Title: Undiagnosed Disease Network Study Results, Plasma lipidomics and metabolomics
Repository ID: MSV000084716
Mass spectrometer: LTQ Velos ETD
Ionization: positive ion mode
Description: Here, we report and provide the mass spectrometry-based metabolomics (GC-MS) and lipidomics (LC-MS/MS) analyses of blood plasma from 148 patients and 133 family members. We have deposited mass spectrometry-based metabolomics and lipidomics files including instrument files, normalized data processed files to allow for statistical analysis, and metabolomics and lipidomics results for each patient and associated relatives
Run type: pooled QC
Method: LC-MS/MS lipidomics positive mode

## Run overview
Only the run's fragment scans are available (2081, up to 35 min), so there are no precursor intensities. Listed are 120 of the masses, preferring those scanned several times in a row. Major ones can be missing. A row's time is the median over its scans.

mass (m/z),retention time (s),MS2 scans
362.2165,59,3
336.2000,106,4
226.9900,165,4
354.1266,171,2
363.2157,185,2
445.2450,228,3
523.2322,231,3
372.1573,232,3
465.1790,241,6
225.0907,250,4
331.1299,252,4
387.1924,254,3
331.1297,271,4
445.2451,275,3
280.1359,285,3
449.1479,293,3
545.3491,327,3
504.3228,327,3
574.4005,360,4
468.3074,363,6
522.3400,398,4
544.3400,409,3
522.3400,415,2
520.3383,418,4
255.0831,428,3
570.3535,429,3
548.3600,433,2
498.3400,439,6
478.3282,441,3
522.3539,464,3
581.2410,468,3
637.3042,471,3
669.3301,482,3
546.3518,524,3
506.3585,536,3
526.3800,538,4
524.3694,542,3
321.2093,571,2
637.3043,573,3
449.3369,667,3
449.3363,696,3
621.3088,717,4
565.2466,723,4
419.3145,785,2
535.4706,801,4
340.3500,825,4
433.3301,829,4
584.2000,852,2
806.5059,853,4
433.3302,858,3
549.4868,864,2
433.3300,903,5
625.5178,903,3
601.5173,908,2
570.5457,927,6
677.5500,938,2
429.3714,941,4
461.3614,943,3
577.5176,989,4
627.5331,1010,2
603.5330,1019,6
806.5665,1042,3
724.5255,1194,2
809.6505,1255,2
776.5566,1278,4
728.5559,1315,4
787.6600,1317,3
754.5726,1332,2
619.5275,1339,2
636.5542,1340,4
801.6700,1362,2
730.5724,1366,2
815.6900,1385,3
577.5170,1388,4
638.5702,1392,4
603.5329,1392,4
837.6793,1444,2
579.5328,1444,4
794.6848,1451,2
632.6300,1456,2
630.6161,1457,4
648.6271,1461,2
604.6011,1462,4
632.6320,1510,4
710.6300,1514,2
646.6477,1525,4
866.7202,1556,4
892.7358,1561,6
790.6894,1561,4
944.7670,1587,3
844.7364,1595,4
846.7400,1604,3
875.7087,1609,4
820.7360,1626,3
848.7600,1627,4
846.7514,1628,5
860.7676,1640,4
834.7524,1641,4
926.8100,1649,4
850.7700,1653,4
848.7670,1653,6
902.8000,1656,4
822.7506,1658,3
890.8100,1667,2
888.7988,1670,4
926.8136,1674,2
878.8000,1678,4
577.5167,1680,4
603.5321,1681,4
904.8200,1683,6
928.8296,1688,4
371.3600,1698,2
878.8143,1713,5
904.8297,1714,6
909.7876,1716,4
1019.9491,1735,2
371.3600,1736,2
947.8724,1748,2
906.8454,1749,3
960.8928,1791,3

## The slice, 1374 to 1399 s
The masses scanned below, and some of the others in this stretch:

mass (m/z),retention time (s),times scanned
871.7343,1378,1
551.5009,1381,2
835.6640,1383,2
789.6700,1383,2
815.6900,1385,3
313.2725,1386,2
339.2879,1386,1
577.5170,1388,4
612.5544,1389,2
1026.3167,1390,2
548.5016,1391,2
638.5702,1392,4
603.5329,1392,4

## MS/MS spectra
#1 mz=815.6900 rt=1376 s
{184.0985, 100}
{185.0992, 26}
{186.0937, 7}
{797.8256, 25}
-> Tentatively the lipid SM 42:2;O2 (C47H93N2O6P, [M+H]+). The selected precursor is its M+2 isotope peak.

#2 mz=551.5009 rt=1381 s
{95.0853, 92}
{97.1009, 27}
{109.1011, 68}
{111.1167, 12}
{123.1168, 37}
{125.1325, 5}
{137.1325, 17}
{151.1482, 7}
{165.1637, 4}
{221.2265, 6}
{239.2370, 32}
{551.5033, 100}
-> Composition C35H67O4+; not identified further. Class: Glycerolipids.
Peak formulas, by exact mass: 95.0853 C7H11+; 97.1009 C7H13+; 109.1011 C8H13+; 111.1167 C8H15+; 123.1168 C9H15+; 125.1325 C9H17+; 137.1325 C10H17+; 151.1482 C11H19+; 165.1637 C12H21+; 221.2265 C16H29+; 239.2370 C16H31O+; 551.5033 C35H67O4+ (precursor)

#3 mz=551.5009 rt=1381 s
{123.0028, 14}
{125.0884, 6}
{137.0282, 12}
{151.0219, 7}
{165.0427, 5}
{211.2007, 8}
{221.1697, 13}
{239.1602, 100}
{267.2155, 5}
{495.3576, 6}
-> Composition C35H67O4+; not identified further. This scan alone may not settle the call.

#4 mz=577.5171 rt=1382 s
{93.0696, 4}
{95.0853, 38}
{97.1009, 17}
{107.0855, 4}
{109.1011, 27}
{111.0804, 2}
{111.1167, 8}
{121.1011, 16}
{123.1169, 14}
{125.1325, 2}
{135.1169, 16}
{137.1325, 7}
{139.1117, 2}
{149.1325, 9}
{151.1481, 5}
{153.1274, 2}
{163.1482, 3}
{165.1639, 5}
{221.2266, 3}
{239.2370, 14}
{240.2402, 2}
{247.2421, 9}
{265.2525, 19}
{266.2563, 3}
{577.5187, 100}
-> Composition C37H69O4+; not identified further. Class: Glycerolipids.
Peak formulas, by exact mass: 93.0696 C7H9+; 95.0853 C7H11+; 97.1009 C7H13+; 107.0855 C8H11+; 109.1011 C8H13+; 111.0804 C7H11O+; 111.1167 C8H15+; 121.1011 C9H13+; 123.1169 C9H15+; 125.1325 C9H17+; 135.1169 C10H15+; 137.1325 C10H17+; 139.1117 C9H15O+; 149.1325 C11H17+; 151.1481 C11H19+; 153.1274 C10H17O+; 163.1482 C12H19+; 165.1639 C12H21+; 221.2266 C16H29+; 239.2370 C16H31O+; 247.2421 C18H31+; 265.2525 C18H33O+; 577.5187 C37H69O4+ (precursor)

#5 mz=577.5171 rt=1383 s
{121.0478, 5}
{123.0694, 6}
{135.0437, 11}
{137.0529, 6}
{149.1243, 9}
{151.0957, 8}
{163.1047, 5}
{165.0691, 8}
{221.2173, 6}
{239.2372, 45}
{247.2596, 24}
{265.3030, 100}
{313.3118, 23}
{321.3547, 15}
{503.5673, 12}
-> Tentative composition C37H69O4+.

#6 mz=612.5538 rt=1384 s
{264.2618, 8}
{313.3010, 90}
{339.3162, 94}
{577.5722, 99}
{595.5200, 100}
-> Tentative composition C37H74NO5+. This scan alone may not settle the call.

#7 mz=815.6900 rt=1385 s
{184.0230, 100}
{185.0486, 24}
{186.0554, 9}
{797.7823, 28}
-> Tentative composition C47H94N2O6P+. The selected precursor is its M+2 isotope peak.

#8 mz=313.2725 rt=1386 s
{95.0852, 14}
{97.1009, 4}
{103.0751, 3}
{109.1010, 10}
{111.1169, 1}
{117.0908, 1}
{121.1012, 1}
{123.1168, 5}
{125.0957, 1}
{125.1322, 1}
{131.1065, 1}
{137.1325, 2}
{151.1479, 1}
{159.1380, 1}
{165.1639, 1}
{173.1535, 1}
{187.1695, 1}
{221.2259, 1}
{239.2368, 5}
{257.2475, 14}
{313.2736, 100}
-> Composition C19H37O3+; not identified further. Class: Glycerolipids.
Peak formulas, by exact mass: 95.0852 C7H11+; 97.1009 C7H13+; 103.0751 C5H11O2+; 109.1010 C8H13+; 111.1169 C8H15+; 117.0908 C6H13O2+; 121.1012 C9H13+; 123.1168 C9H15+; 125.0957 C8H13O+; 125.1322 C9H17+; 131.1065 C7H15O2+; 137.1325 C10H17+; 151.1479 C11H19+; 159.1380 C9H19O2+; 165.1639 C12H21+; 173.1535 C10H21O2+; 187.1695 C11H23O2+; 221.2259 C16H29+ (loss of C3H8O3); 239.2368 C16H31O+ (loss of C3H6O2); 257.2475 C16H33O2+ (loss of C3H4O); 313.2736 C19H37O3+ (precursor)

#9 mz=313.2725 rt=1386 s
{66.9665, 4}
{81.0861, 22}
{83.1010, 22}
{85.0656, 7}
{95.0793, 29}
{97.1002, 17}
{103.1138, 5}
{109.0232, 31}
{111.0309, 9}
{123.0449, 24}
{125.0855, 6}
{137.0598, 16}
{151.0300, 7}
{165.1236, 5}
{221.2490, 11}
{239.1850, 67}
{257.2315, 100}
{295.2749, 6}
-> Tentative composition C19H37O3+. This scan alone may not settle the call. Much of the strong signal is not assigned to this ion.

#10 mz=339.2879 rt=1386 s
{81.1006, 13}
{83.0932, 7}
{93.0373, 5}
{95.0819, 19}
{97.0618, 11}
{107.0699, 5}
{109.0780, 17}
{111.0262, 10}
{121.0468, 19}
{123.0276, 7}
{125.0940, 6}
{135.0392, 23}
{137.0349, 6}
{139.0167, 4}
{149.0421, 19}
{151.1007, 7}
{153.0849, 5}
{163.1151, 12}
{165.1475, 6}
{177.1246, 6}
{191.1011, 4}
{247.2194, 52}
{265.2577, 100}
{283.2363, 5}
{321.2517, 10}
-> Composition C21H39O3+; not identified further. This scan alone may not settle the call. Much of the strong signal is not assigned to this ion.

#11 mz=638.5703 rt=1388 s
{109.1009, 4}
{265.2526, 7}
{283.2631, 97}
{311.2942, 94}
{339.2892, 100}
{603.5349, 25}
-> The fragments point to diacylglycerol: DG 18:1_18:1, C39H72O5, [M+NH4]+.
Peak formulas, by exact mass: 109.1009 C8H13+; 265.2526 C18H33O+; 283.2631 C18H35O2+; 311.2942 C20H39O2+; 339.2892 C21H39O3+; 603.5349 C39H71O4+ (loss of H2O + NH3)

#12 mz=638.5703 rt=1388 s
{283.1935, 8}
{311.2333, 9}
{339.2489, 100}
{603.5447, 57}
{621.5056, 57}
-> Composition C39H76NO5+; not identified further. This scan alone may not settle the call. Much of the strong signal is not assigned to this ion.

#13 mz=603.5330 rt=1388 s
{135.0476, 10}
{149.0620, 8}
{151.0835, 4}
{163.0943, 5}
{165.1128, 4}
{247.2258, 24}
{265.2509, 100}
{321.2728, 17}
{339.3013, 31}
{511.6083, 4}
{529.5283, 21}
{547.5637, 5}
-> Comes out with scan 11, and together they fit one molecule, C39H72O5, as [M+NH4]+ there and [M+H-H2O]+ here. So this ion is probably C39H71O4+.

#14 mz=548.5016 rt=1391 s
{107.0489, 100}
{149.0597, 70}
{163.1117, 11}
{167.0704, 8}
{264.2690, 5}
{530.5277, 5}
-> [M+NH4]+ of C35H62O3; probably Irganox 1076, CCCCCCCCCCCCCCCCCCOC(=O)CCc1cc(C(C)(C)C)c(O)c(C(C)(C)C)c1 or a near isomer. Class: Fatty Acyls.
Peak formulas, by exact mass: 107.0489 C7H7O+; 149.0597 C9H9O2+; 163.1117 C11H15O+; 167.0704 C9H11O3+; 264.2690 C18H34N+

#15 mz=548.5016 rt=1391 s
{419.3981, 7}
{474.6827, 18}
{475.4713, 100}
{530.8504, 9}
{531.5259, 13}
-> Composition C35H66NO3+; not identified further. This scan alone may not settle the call.

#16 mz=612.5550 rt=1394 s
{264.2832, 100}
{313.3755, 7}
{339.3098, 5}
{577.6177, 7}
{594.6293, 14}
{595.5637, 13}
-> Tentative composition C37H74NO5+. This scan alone may not settle the call.

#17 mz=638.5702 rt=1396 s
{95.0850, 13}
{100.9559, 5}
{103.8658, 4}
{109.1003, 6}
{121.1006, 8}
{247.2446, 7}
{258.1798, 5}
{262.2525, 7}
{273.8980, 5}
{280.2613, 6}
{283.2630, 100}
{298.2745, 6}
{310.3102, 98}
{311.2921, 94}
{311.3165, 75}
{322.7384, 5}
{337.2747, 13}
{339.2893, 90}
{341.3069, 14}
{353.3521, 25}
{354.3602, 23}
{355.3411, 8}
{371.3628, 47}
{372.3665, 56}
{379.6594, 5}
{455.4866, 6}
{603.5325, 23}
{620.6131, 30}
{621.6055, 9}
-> Composition C39H76NO5+; not identified further. Class: Glycerolipids. This scan alone may not settle the call.
Peak formulas, by exact mass: 95.0850 C7H11+; 109.1003 C8H13+; 121.1006 C9H13+; 262.2525 C18H32N+; 283.2630 C18H35O2+; 298.2745 C18H36NO2+; 310.3102 C20H40NO+; 337.2747 C21H37O3+; 339.2893 C21H39O3+; 341.3069 C24H39N+•; 603.5325 C39H71O4+ (loss of H2O + NH3)

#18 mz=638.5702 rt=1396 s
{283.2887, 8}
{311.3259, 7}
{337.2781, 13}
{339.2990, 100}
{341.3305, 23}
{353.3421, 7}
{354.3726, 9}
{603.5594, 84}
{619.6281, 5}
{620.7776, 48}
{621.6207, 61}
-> Composition C39H76NO5+; not identified further. This scan alone may not settle the call. Much of the strong signal is not assigned to this ion.

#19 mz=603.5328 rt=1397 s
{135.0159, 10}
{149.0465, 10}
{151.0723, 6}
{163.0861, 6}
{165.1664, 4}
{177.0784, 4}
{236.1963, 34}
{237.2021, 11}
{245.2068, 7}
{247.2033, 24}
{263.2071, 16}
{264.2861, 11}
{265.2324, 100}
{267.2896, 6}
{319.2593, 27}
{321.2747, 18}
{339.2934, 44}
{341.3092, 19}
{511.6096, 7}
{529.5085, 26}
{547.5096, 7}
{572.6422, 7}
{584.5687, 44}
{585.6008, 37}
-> Elutes with scan 11, and together they fit one molecule, C39H72O5, as [M+NH4]+ there and [M+H-H2O]+ here. So this ion is probably C39H71O4+.

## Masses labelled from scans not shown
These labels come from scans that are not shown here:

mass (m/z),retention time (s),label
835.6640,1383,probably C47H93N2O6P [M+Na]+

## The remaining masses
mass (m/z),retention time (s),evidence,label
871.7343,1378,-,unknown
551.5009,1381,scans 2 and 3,C35H67O4+
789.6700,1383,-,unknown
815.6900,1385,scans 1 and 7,perhaps an isotope peak of C47H94N2O6P+
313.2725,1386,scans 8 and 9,C19H37O3+
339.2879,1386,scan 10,probably C21H39O3+ (the spectrum may be mixed)
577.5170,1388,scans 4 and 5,C37H69O4+
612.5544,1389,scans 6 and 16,tentatively C37H74NO5+
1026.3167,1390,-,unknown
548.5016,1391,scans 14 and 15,"likely Irganox 1076 or an isomer, C35H62O3 [M+NH4]+, usually a lab contaminant"
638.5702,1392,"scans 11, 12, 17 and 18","DG 18:1_18:1, C39H72O5 [M+NH4]+"
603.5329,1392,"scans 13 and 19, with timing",probably [M+H-H2O]+ of the molecule that gives 638.5702 (DG 18:1_18:1)

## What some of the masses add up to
- At 1392 s, 2 masses probably come from one molecule, DG 18:1_18:1 (C39H72O5): 638.5702 [M+NH4]+ and 603.5329 [M+H-H2O]+.